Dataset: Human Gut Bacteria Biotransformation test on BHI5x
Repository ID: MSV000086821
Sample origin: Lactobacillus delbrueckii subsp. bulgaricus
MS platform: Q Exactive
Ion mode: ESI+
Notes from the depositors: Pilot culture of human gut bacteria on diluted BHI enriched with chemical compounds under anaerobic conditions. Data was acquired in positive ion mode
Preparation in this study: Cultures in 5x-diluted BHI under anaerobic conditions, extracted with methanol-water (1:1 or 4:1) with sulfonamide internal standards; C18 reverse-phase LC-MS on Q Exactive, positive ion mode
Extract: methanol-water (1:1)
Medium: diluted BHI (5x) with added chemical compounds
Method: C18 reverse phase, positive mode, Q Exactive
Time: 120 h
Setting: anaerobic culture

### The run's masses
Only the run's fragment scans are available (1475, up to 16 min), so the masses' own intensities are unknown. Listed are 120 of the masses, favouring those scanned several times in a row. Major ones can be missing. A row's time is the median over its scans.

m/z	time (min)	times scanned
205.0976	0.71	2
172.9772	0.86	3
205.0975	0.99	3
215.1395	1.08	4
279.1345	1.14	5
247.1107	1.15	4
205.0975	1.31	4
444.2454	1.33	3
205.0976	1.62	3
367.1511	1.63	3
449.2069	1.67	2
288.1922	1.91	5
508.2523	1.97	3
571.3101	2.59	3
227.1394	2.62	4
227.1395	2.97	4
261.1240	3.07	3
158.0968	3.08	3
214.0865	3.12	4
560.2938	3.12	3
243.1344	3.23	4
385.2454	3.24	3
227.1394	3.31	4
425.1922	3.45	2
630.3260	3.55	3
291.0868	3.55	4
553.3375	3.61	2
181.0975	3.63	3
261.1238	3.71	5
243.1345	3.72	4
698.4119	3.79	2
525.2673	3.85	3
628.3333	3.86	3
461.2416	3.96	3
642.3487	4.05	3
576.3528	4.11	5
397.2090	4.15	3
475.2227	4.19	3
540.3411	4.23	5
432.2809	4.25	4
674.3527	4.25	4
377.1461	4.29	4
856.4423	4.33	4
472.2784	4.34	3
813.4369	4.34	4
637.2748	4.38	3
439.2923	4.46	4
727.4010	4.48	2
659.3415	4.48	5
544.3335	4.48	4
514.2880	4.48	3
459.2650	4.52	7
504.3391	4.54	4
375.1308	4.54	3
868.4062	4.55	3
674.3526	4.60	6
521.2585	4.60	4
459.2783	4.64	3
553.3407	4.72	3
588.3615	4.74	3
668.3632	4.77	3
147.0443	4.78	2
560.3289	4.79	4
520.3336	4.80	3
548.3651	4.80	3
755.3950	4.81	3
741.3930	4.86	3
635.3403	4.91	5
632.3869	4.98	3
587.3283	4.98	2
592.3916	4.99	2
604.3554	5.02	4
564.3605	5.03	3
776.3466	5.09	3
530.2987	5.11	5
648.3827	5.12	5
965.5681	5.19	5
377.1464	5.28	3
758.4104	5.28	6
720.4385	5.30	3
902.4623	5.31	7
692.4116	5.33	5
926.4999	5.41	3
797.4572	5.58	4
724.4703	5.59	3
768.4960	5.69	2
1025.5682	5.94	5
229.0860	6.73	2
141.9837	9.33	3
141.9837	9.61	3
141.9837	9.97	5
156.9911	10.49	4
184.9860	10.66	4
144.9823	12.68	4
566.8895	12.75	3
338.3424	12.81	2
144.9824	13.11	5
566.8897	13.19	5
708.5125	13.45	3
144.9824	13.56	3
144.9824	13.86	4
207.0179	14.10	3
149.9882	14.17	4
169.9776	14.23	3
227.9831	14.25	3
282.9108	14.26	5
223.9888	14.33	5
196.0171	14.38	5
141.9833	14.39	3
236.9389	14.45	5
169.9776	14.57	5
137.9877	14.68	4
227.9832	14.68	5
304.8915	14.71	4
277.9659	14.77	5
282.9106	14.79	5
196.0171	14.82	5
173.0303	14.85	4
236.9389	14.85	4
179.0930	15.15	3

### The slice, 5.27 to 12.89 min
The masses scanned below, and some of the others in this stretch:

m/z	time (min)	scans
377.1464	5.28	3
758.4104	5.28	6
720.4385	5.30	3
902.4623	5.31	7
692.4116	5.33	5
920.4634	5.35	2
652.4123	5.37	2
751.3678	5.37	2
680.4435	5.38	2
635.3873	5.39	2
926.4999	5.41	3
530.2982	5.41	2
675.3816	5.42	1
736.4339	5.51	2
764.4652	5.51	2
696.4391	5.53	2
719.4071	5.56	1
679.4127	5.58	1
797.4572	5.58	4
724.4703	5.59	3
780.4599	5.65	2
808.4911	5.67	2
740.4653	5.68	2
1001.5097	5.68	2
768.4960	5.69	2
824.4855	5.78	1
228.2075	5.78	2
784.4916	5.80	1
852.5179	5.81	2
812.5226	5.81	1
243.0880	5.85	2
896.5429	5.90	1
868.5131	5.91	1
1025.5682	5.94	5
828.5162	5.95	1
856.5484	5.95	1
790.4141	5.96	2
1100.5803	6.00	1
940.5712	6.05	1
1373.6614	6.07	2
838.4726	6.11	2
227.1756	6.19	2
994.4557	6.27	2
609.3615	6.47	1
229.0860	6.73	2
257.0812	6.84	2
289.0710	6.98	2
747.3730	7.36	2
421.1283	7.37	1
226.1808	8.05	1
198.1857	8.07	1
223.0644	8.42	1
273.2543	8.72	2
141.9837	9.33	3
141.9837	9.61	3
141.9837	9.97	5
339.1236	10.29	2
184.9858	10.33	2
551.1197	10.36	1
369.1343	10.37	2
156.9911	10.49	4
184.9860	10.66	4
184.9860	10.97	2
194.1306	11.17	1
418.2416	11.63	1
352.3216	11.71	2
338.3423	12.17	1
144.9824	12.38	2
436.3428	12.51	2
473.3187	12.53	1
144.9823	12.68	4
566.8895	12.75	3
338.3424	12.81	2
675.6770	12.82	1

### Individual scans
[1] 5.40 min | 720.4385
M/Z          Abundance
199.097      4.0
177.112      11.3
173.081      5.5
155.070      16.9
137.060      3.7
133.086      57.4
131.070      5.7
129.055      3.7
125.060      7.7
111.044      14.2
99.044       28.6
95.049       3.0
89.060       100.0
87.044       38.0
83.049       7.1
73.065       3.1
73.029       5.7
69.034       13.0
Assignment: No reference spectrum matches. Formula candidates: C32H66NO16+ 0.54. If right, neutral C32H62O16, [M+NH4]+. Assuming C32H66NO16+: assigned ions: 199.097 C10H15O4+, 177.112 C8H17O4+, 173.081 C8H13O4+, 155.070 C8H11O3+, 133.086 C6H13O3+, 131.070 C6H11O3+, 125.060 C7H9O2+, 111.044 C6H7O2+, 99.044 C5H7O2+, 89.060 C4H9O2+, 87.044 C4H7O2+, 83.049 C5H7O+, 73.029 C3H5O2+, 69.034 C4H5O+.

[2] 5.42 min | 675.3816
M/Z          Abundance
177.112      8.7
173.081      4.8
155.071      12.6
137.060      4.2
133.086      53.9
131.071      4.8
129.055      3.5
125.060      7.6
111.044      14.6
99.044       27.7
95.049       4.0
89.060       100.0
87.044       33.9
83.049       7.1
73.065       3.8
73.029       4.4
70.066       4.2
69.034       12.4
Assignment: Tentative composition C30H59O16+.
Assigned peaks: m/z 69.034 C4H5O+; m/z 73.029 C3H5O2+; m/z 83.049 C5H7O+; m/z 87.044 C4H7O2+; m/z 89.060 C4H9O2+; m/z 95.049 C6H7O+; m/z 99.044 C5H7O2+; m/z 111.044 C6H7O2+; m/z 125.060 C7H9O2+; m/z 131.071 C6H11O3+; m/z 133.086 C6H13O3+; m/z 137.060 C8H9O2+; m/z 155.071 C8H11O3+; m/z 173.081 C8H13O4+; m/z 177.112 C8H17O4+

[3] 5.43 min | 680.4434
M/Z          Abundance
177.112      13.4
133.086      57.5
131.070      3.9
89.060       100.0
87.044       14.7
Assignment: C30H66NO15+; most likely C30H62O15 as [M+NH4]+. No structure assigned. Class: Organooxygen compounds.
Ranked candidates for C30H62O15 [M+NH4]+: CCOCCOCCOCCOCCOCCOCCOCCOCCOCCOCCOCCOCCOCCOCCO 43%; OCCOCCOCCOCCOCCOCCOCCCCOCCOCCOCCOCCOCCOCCOCCO 17%; other 40%
Assigned peaks: m/z 87.044 C4H7O2+; m/z 89.060 C4H9O2+; m/z 133.086 C6H13O3+; m/z 177.112 C8H17O4+

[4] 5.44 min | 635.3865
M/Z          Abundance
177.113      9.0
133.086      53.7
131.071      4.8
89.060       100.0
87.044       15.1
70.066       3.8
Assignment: Likely HO-PEG14-OH, OCCOCCOCCOCCOCCOCCOCCOCCOCCOCCOCCOCCOCCOCCO (C28H58O15, [M+H]+). Class: Organooxygen compounds.
Ranked candidates for C28H58O15 [M+H]+: HO-PEG14-OH, OCCOCCOCCOCCOCCOCCOCCOCCOCCOCCOCCOCCOCCOCCO 83%; other 17%
Assigned peaks: m/z 87.044 C4H7O2+; m/z 89.060 C4H9O2+ from *CCOCCO; m/z 131.071 C6H11O3+; m/z 133.086 C6H13O3+ from *CCOCCOCCO; m/z 177.113 C8H17O4+ from *CCOCCOCCOCCO

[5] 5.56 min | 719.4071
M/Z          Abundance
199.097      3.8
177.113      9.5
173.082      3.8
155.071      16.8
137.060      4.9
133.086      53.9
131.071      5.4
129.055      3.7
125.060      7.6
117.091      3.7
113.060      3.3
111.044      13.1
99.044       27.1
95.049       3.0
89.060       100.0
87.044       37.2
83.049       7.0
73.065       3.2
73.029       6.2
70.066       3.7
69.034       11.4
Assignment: Tentative composition C32H63O17+. This ion alone may not settle the call.
Assigned peaks: m/z 69.034 C4H5O+; m/z 73.029 C3H5O2+; m/z 83.049 C5H7O+; m/z 87.044 C4H7O2+; m/z 89.060 C4H9O2+; m/z 99.044 C5H7O2+; m/z 111.044 C6H7O2+; m/z 125.060 C7H9O2+; m/z 131.071 C6H11O3+; m/z 133.086 C6H13O3+; m/z 137.060 C8H9O2+; m/z 155.071 C8H11O3+; m/z 177.113 C8H17O4+

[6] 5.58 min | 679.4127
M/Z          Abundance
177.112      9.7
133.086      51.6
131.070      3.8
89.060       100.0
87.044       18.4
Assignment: Likely HO-PEG15-OH, OCCOCCOCCOCCOCCOCCOCCOCCOCCOCCOCCOCCOCCOCCOCCO (C30H62O16, [M+H]+). Class: Organooxygen compounds.
Ranked candidates for C30H62O16 [M+H]+: HO-PEG15-OH, OCCOCCOCCOCCOCCOCCOCCOCCOCCOCCOCCOCCOCCOCCOCCO 86%; other 14%
Assigned peaks: m/z 87.044 C4H7O2+; m/z 89.060 C4H9O2+ from *CCOCCO; m/z 133.086 C6H13O3+ from *CCOCCOCCO; m/z 177.112 C8H17O4+ from *CCOCCOCCOCCO

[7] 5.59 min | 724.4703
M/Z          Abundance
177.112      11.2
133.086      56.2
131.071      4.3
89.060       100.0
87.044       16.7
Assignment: Tentative composition C32H70NO16+.
Ranked candidates for C32H66O16 [M+NH4]+: OCCOCCOCCOCCOCCOCCOCCOCCCCOCCOCCOCCOCCOCCOCCOCCO (in silico) 11%; CCOCCOCCOCCOCCOCCOCCOCCOCCOCCOCCOCCOCCOCCOCCOCCO 4%; other 85%
Assigned peaks: m/z 87.044 C4H7O2+; m/z 89.060 C4H9O2+; m/z 131.071 C6H11O3+; m/z 133.086 C6H13O3+; m/z 177.112 C8H17O4+

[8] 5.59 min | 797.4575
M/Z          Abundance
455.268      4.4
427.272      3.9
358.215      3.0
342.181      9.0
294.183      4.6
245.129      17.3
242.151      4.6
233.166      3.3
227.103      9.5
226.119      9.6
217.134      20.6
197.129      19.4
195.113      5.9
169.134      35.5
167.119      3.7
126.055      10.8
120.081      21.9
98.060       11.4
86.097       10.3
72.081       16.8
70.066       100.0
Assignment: C40H61N8O9+; most likely C40H60N8O9 as [M+H]+. No structure assigned.
Ranked candidates for C40H60N8O9 [M+H]+: CC(C)CC(NC(=O)C(Cc1ccccc1)NC(=O)C1CCCN1C(=O)C1CCCN1C(=O)C(N)C(C)C)C(=O)NC(CCC(N)=O)C(=O)N1CCCC1C(=O)O 48%; other 52%
Assigned peaks: m/z 70.066 C4H8N+; m/z 72.081 C4H10N+; m/z 86.097 C5H12N+; m/z 98.060 C5H8NO+; m/z 120.081 C8H10N+; m/z 126.055 C6H8NO2+; m/z 169.134 C9H17N2O+; m/z 195.113 C10H15N2O2+; m/z 197.129 C10H17N2O2+; m/z 217.134 C13H17N2O+; m/z 226.119 C10H16N3O3+; m/z 227.103 C10H15N2O4+; m/z 245.129 C14H17N2O2+; m/z 294.183 C15H24N3O3+; m/z 342.181 C19H24N3O3+; m/z 455.268 C26H31N8+

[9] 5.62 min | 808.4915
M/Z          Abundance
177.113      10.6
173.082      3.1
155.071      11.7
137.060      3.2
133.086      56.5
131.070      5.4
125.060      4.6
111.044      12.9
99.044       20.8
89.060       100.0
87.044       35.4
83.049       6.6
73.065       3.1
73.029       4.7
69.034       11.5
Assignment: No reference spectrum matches. No formula scored well. Fragments with one fitting formula: 155.071 C8H11O3+, 133.086 C6H13O3+, 131.070 C6H11O3+, 111.044 C6H7O2+, 99.044 C5H7O2+, 89.060 C4H9O2+, 87.044 C4H7O2+, 83.049 C5H7O+, 69.034 C4H5O+. Commonly read as 133.086 (polyethylene glycol unit), 89.060 (polyethylene glycol unit), though other structures fit.

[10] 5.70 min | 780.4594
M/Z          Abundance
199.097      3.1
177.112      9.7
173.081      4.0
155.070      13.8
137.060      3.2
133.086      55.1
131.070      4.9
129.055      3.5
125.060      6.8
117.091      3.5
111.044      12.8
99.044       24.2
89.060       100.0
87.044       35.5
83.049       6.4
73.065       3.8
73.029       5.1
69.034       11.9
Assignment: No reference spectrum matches. No formula scored well. Fragments with one fitting formula: 155.070 C8H11O3+, 133.086 C6H13O3+, 125.060 C7H9O2+, 111.044 C6H7O2+, 99.044 C5H7O2+, 89.060 C4H9O2+, 87.044 C4H7O2+, 83.049 C5H7O+, 73.029 C3H5O2+, 69.034 C4H5O+. Commonly read as 133.086 (polyethylene glycol unit), 89.060 (polyethylene glycol unit), though other structures fit.

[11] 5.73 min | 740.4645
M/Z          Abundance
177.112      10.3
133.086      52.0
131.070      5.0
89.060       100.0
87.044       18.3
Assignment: Likely HO-PEG16-OH, OCCOCCOCCOCCOCCOCCOCCOCCOCCOCCOCCOCCOCCOCCOCCOCCO (C32H66O17, [M+NH4]+). Class: Organooxygen compounds.
Ranked candidates for C32H66O17 [M+NH4]+: HO-PEG16-OH, OCCOCCOCCOCCOCCOCCOCCOCCOCCOCCOCCOCCOCCOCCOCCOCCO 84%; other 16%
Assigned peaks: m/z 87.044 C4H7O2+; m/z 89.060 C4H9O2+ from *CCOCCO; m/z 131.070 C6H11O3+; m/z 133.086 C6H13O3+ from *CCOCCOCCO; m/z 177.112 C8H17O4+ from *CCOCCOCCOCCO

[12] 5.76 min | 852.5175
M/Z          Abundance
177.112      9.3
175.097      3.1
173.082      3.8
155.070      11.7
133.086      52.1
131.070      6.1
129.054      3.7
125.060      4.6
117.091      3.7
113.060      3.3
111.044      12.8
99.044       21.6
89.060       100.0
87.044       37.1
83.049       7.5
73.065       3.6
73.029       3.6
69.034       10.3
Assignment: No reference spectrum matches. No formula scored well. Fragments with one fitting formula: 155.070 C8H11O3+, 133.086 C6H13O3+, 131.070 C6H11O3+, 111.044 C6H7O2+, 99.044 C5H7O2+, 89.060 C4H9O2+, 87.044 C4H7O2+, 83.049 C5H7O+, 69.034 C4H5O+. Commonly read as 133.086 (polyethylene glycol unit), 89.060 (polyethylene glycol unit), though other structures fit.

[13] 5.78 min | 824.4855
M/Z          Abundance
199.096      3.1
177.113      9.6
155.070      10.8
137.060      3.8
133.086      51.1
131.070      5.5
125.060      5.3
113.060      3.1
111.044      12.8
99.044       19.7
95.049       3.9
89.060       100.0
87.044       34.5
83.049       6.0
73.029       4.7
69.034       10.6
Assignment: Tentative composition C36H74NO19+.
Ranked candidates for C36H70O19 [M+NH4]+: OCCOCCOCCOCCOCCOCCOCCOCCOC1COC2C(OCCOCCOCCOCCOCCOCCOCCO)COC12 (in silico) 9%; OCCOCCOCCOCCOCCOCCOCCOCCOCCOC1COC2C(OCCOCCOCCOCCOCCOCCO)COC12 (in silico) 3%; other 88%
Assigned peaks: m/z 69.034 C4H5O+; m/z 73.029 C3H5O2+; m/z 83.049 C5H7O+; m/z 87.044 C4H7O2+; m/z 89.060 C4H9O2+; m/z 99.044 C5H7O2+; m/z 111.044 C6H7O2+; m/z 125.060 C7H9O2+; m/z 131.070 C6H11O3+; m/z 133.086 C6H13O3+; m/z 155.070 C8H11O3+; m/z 177.113 C8H17O4+

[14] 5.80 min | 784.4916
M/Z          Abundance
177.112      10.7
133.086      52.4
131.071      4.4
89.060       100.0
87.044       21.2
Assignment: Likely HO-PEG17-OH, OCCOCCOCCOCCOCCOCCOCCOCCOCCOCCOCCOCCOCCOCCOCCOCCOCCO (C34H70O18, [M+NH4]+). Class: Organooxygen compounds.
Ranked candidates for C34H70O18 [M+NH4]+: HO-PEG17-OH, OCCOCCOCCOCCOCCOCCOCCOCCOCCOCCOCCOCCOCCOCCOCCOCCOCCO 87%; other 13%
Assigned peaks: m/z 87.044 C4H7O2+; m/z 89.060 C4H9O2+ from *CCOCCO; m/z 131.071 C6H11O3+; m/z 133.086 C6H13O3+ from *CCOCCOCCO; m/z 177.112 C8H17O4+ from *CCOCCOCCOCCO

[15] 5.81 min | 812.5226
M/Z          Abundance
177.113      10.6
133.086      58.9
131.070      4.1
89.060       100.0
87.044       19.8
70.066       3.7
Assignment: C36H78NO18+; most likely C36H74O18 as [M+NH4]+. No structure assigned. Class: Organooxygen compounds.
Assigned peaks: m/z 87.044 C4H7O2+; m/z 89.060 C4H9O2+; m/z 131.070 C6H11O3+; m/z 133.086 C6H13O3+; m/z 177.113 C8H17O4+

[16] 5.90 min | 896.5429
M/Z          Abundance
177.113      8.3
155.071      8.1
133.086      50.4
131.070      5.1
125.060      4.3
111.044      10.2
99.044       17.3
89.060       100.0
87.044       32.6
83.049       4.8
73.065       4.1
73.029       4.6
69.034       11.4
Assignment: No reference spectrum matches. No formula scored well. Fragments with one fitting formula: 155.071 C8H11O3+, 133.086 C6H13O3+, 131.070 C6H11O3+, 111.044 C6H7O2+, 99.044 C5H7O2+, 89.060 C4H9O2+, 87.044 C4H7O2+, 69.034 C4H5O+. Commonly read as 133.086 (polyethylene glycol unit), 89.060 (polyethylene glycol unit), though other structures fit.

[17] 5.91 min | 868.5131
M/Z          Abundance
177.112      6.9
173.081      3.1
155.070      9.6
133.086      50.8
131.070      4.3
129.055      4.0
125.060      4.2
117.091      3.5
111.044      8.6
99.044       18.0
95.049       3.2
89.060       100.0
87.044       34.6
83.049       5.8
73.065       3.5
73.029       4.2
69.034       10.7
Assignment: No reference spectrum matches. No formula scored well. Fragments with one fitting formula: 155.070 C8H11O3+, 133.086 C6H13O3+, 111.044 C6H7O2+, 99.044 C5H7O2+, 89.060 C4H9O2+, 87.044 C4H7O2+, 83.049 C5H7O+, 69.034 C4H5O+. Commonly read as 133.086 (polyethylene glycol unit), 89.060 (polyethylene glycol unit), though other structures fit.

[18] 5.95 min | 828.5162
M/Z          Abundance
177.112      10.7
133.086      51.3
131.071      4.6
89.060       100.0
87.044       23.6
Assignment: Likely OCCOCCOCCOCCOCCOCCOCCOCCOCCOCCOCCOCCOCCOCCOCCOCCOCCOCCO (C36H74O19, [M+NH4]+). Class: Organooxygen compounds.
Ranked candidates for C36H74O19 [M+NH4]+: OCCOCCOCCOCCOCCOCCOCCOCCOCCOCCOCCOCCOCCOCCOCCOCCOCCOCCO 70%; other 30%
Assigned peaks: m/z 87.044 C4H7O2+; m/z 89.060 C4H9O2+ from *CCOCCO; m/z 131.071 C6H11O3+; m/z 133.086 C6H13O3+ from *CCOCCOCCO; m/z 177.112 C8H17O4+ from *CCOCCOCCOCCO

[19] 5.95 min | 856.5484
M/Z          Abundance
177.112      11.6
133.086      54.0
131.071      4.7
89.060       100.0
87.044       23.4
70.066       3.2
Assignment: Tentative composition C38H82NO19+. Class: Organooxygen compounds.
Ranked candidates for C38H78O19 [M+NH4]+: CCC(CO)(COCCOCCOCCOCCOCCOCCOCCOCCO)COCCOCCOCCOCCOCCOCCOCCOCCO (in silico) 8%; OCCOCCOCCOCCOCCOCCOCCOCCOCCCCOCCOCCOCCOCCOCCOCCOCCOCCOCCO 4%; other 88%
Assigned peaks: m/z 87.044 C4H7O2+; m/z 89.060 C4H9O2+; m/z 131.071 C6H11O3+; m/z 133.086 C6H13O3+; m/z 177.112 C8H17O4+

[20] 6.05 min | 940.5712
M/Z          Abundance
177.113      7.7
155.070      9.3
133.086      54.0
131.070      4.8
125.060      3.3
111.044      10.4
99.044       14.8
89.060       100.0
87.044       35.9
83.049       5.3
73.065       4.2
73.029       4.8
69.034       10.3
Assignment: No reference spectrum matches. No formula scored well. Fragments with one fitting formula: 155.070 C8H11O3+, 133.086 C6H13O3+, 111.044 C6H7O2+, 99.044 C5H7O2+, 89.060 C4H9O2+, 87.044 C4H7O2+, 83.049 C5H7O+, 69.034 C4H5O+. Commonly read as 133.086 (polyethylene glycol unit), 89.060 (polyethylene glycol unit), though other structures fit.

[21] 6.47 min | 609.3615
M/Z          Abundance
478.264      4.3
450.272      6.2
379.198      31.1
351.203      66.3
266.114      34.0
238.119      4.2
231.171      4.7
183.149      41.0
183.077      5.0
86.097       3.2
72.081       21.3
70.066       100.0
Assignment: C29H49N6O8+; most likely C29H48N6O8 as [M+H]+. No structure assigned.
Assigned peaks: m/z 70.066 C4H8N+; m/z 72.081 C4H10N+; m/z 183.077 C8H11N2O3+; m/z 183.149 C10H19N2O+; m/z 231.171 C11H23N2O3+; m/z 238.119 C11H16N3O3+; m/z 266.114 C12H16N3O4+; m/z 379.198 C18H27N4O5+; m/z 450.272 C22H36N5O5+

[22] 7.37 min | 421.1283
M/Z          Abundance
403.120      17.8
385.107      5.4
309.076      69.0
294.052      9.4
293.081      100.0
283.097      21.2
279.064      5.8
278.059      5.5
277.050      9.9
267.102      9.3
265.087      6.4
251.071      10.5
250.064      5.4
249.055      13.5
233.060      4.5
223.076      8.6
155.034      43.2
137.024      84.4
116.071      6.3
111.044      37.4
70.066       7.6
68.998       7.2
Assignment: C24H21O7+; most likely C24H20O7 as [M+H]+. No structure assigned.
Assigned peaks: m/z 68.998 C3HO2+; m/z 111.044 C6H7O2+; m/z 137.024 C7H5O3+; m/z 155.034 C7H7O4+; m/z 223.076 C15H11O2+; m/z 233.060 C16H9O2+; m/z 249.055 C16H9O3+; m/z 251.071 C16H11O3+; m/z 267.102 C17H15O3+; m/z 277.050 C17H9O4+; m/z 283.097 C17H15O4+; m/z 293.081 C18H13O4+; m/z 309.076 C18H13O5+; m/z 385.107 C24H17O5+ (2 H2O lost); m/z 403.120 C24H19O6+ (H2O lost)

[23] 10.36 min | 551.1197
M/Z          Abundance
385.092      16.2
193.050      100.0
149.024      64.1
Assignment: Likely O=C(O)c1ccc(C(=O)OCCOC(=O)c2ccc(C(=O)OCCOC(=O)c3ccc(C(=O)O)cc3)cc2)cc1 (C28H22O12, [M+H]+). Class: Carboxylic acids and derivatives.
Ranked candidates for C28H22O12 [M+H]+: O=C(O)c1ccc(C(=O)OCCOC(=O)c2ccc(C(=O)OCCOC(=O)c3ccc(C(=O)O)cc3)cc2)cc1 74%; other 26%
Assigned peaks: m/z 149.024 C8H5O3+ from *C(=O)c1ccc(C(=O)O)cc1; m/z 193.050 C10H9O4+ from *CCOC(=O)c1ccc(C(=O)O)cc1; m/z 385.092 C20H17O8+ from *CCOC(=O)c1ccc(C(=O)OCCOC(=O)c2ccc(C(=O)O)cc2)cc1

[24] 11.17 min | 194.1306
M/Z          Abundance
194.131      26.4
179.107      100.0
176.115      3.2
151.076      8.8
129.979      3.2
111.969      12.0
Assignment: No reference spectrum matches. Formula candidates: C8H21NO2P+ 0.34.

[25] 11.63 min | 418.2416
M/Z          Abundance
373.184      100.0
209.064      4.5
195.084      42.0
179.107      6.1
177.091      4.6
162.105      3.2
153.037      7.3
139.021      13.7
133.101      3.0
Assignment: Tentative composition C24H36NO3S+.
Assigned peaks: m/z 139.021 C7H7OS+; m/z 153.037 C8H9OS+; m/z 177.091 C11H13O2+; m/z 179.107 C11H15O2+; m/z 195.084 C11H15OS+; m/z 209.064 C11H13O2S+; m/z 373.184 C22H29O3S+ (C2H7N lost)

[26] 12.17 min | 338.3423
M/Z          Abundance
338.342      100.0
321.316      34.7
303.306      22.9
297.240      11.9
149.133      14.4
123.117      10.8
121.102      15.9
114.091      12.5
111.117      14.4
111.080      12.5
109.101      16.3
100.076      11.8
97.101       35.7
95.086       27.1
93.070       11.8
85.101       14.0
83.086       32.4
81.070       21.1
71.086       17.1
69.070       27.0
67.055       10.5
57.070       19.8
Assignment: C22H44NO+; most likely C22H43NO as [M+H]+. No structure assigned. Class: Fatty Acyls.
Assigned peaks: m/z 57.070 C4H9+; m/z 67.055 C5H7+; m/z 69.070 C5H9+; m/z 71.086 C5H11+; m/z 81.070 C6H9+; m/z 83.086 C6H11+; m/z 85.101 C6H13+; m/z 93.070 C7H9+; m/z 95.086 C7H11+; m/z 97.101 C7H13+; m/z 100.076 C5H10NO+; m/z 109.101 C8H13+; m/z 111.080 C7H11O+; m/z 111.117 C8H15+; m/z 114.091 C6H12NO+; m/z 121.102 C9H13+; m/z 123.117 C9H15+; m/z 149.133 C11H17+; m/z 303.306 C22H39+ (H2O + NH3 lost); m/z 321.316 C22H41O+ (NH3 lost); m/z 338.342 C22H44NO+ precursor

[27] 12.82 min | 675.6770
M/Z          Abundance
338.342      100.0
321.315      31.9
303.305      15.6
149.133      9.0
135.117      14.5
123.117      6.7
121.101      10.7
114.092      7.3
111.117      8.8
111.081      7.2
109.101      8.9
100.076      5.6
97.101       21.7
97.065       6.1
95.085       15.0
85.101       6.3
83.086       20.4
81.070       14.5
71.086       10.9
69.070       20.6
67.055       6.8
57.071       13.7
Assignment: Tentative composition C44H87N2O2+.
Assigned peaks: m/z 57.071 C4H9+; m/z 67.055 C5H7+; m/z 69.070 C5H9+; m/z 71.086 C5H11+; m/z 81.070 C6H9+; m/z 83.086 C6H11+; m/z 85.101 C6H13+; m/z 95.085 C7H11+; m/z 97.065 C6H9O+; m/z 97.101 C7H13+; m/z 100.076 C5H10NO+; m/z 109.101 C8H13+; m/z 111.081 C7H11O+; m/z 111.117 C8H15+; m/z 114.092 C6H12NO+; m/z 121.101 C9H13+; m/z 123.117 C9H15+; m/z 135.117 C10H15+; m/z 149.133 C11H17+; m/z 303.305 C22H39+; m/z 321.315 C22H41O+; m/z 338.342 C22H44NO+

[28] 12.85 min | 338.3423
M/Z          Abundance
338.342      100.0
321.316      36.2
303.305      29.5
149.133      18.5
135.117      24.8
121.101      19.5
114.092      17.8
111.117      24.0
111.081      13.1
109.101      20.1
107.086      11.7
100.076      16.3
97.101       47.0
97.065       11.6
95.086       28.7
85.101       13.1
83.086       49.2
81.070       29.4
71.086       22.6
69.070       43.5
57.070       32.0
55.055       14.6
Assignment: C22H43NO, seen as [M+H]+: FA 22:1 amide. Double-bond position and branching are not determined. Class: fatty acid amide.
Assigned peaks: m/z 55.055 C4H7+; m/z 57.070 C4H9+; m/z 69.070 C5H9+; m/z 71.086 C5H11+; m/z 81.070 C6H9+; m/z 83.086 C6H11+; m/z 85.101 C6H13+; m/z 95.086 C7H11+; m/z 97.065 C6H9O+; m/z 97.101 C7H13+; m/z 100.076 C5H10NO+; m/z 107.086 C8H11+; m/z 109.101 C8H13+; m/z 111.081 C7H11O+; m/z 111.117 C8H15+; m/z 114.092 C6H12NO+; m/z 121.101 C9H13+; m/z 135.117 C10H15+; m/z 149.133 C11H17+; m/z 303.305 C22H39+ (H2O + NH3 lost); m/z 321.316 C22H41O+ (NH3 lost); m/z 338.342 C22H44NO+ precursor

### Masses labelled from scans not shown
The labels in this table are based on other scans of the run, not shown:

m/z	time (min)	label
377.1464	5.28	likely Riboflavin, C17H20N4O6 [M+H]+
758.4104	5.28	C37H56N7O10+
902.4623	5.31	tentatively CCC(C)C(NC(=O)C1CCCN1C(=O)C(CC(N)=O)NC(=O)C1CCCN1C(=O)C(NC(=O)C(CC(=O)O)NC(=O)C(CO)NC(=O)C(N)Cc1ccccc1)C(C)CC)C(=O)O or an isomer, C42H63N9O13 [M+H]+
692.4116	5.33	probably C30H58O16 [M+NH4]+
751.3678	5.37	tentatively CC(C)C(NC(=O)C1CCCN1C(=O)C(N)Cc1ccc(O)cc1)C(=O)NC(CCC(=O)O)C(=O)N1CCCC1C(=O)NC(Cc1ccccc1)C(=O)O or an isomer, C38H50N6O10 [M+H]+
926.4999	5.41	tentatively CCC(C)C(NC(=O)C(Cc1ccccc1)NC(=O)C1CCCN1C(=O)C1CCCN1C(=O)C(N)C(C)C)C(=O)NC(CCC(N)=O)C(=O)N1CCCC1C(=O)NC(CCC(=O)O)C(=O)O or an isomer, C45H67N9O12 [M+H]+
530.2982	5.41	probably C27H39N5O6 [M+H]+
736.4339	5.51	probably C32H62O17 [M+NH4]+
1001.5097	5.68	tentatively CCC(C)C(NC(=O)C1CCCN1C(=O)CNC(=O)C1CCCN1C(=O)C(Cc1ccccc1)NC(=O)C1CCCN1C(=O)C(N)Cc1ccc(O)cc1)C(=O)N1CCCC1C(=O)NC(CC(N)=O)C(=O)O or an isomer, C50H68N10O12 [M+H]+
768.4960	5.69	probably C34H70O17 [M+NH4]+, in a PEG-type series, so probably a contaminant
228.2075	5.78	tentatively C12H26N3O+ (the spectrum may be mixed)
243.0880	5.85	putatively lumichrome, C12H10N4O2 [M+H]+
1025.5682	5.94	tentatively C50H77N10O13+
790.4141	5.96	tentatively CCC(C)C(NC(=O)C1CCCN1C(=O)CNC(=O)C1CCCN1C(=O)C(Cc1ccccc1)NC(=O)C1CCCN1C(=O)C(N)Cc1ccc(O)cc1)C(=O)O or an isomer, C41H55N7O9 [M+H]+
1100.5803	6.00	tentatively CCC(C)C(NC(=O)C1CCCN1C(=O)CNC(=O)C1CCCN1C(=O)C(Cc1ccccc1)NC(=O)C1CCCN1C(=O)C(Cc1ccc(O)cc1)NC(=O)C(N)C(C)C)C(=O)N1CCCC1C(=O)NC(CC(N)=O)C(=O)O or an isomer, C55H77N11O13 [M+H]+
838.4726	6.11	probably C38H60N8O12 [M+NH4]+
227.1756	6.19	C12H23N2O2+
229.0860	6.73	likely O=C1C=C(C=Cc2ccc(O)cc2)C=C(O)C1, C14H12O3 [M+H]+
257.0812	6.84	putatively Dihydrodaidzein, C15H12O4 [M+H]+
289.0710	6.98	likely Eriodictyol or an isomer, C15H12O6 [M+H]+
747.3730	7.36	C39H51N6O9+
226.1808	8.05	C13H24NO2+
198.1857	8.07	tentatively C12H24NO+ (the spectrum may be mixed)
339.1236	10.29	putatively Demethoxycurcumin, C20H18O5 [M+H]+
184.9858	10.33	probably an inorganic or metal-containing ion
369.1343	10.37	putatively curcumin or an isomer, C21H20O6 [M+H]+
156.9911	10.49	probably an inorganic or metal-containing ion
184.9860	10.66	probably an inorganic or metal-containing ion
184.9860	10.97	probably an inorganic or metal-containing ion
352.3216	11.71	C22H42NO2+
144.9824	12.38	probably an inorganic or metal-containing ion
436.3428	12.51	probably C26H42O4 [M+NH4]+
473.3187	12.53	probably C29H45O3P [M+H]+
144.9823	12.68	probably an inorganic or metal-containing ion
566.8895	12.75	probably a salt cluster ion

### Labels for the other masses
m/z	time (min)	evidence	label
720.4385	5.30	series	likely a PEG-type polymer or detergent, one of a series 44.026 Da apart in neutral mass
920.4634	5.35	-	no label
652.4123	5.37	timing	probably [M+NH4]+ of the molecule that gives 635.3873 (likely HO-PEG14-OH), usually a lab contaminant
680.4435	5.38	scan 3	probably C30H62O15 [M+NH4]+, in a PEG-type series, so probably a contaminant
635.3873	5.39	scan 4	likely HO-PEG14-OH, C28H58O15 [M+H]+, usually a lab contaminant
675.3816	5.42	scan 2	tentatively C30H59O16+, in a PEG-type series, so probably a contaminant
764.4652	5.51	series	likely a PEG-type polymer or detergent, one of a series 44.026 Da apart in neutral mass
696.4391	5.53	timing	probably [M+NH4]+ of the molecule that gives 679.4127 (likely HO-PEG15-OH), usually a lab contaminant
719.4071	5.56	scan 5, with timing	probably [M+H]+ of the molecule that gives 736.4339 (C32H62O17)
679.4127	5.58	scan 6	likely HO-PEG15-OH, C30H62O16 [M+H]+, usually a lab contaminant
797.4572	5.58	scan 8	probably C40H60N8O9 [M+H]+
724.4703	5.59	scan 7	tentatively C32H70NO16+, in a PEG-type series, so probably a contaminant
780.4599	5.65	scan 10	no label
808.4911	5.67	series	likely a PEG-type polymer or detergent, one of a series 44.026 Da apart in neutral mass
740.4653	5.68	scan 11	likely HO-PEG16-OH, C32H66O17 [M+NH4]+, usually a lab contaminant
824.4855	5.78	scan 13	tentatively C36H74NO19+
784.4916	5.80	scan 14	likely HO-PEG17-OH, C34H70O18 [M+NH4]+, usually a lab contaminant
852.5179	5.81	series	likely a PEG-type polymer or detergent, one of a series 44.026 Da apart in neutral mass
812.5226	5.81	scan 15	probably C36H74O18 [M+NH4]+, in a PEG-type series, so probably a contaminant
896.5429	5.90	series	likely a PEG-type polymer or detergent, one of a series 44.026 Da apart in neutral mass
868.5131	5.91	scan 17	no label
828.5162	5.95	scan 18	likely OCCOCCOCCOCCOCCOCCOCCOCCOCCOCCOCCOCCOCCOCCOCCOCCOCCOCCO, C36H74O19 [M+NH4]+, usually a lab contaminant
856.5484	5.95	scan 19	tentatively C38H82NO19+, in a PEG-type series, so probably a contaminant
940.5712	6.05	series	likely a PEG-type polymer or detergent, one of a series 44.026 Da apart in neutral mass
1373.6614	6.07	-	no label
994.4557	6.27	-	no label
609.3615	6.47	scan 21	probably C29H48N6O8 [M+H]+
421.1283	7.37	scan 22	probably C24H20O7 [M+H]+
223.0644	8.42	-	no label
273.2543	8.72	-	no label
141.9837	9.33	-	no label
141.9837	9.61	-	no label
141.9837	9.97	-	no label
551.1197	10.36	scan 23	likely O=C(O)c1ccc(C(=O)OCCOC(=O)c2ccc(C(=O)OCCOC(=O)c3ccc(C(=O)O)cc3)cc2)cc1, C28H22O12 [M+H]+, usually a lab contaminant
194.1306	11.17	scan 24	no label
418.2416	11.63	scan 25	tentatively C24H36NO3S+
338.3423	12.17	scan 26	probably C22H43NO [M+H]+
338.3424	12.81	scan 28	putatively FA 22:1 amide, C22H43NO [M+H]+, usually a lab contaminant
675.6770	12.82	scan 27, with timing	probably [2M+H]+ of the molecule that gives 338.3424 (putatively FA 22:1 amide), usually a lab contaminant

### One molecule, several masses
- At 5.39 min, 2 masses probably come from one molecule, likely HO-PEG14-OH (C28H58O15), usually a lab contaminant: 635.3873 [M+H]+ and 652.4123 [M+NH4]+.
- At 5.51 min, 2 masses probably come from one molecule, C32H62O17: 736.4339 [M+NH4]+ and 719.4071 [M+H]+.
- At 5.58 min, 2 masses probably come from one molecule, likely HO-PEG15-OH (C30H62O16), usually a lab contaminant: 679.4127 [M+H]+ and 696.4391 [M+NH4]+.
- At 12.81 min, 2 masses probably come from one molecule, putatively FA 22:1 amide (C22H43NO), usually a lab contaminant: 338.3424 [M+H]+ and 675.6770 [2M+H]+.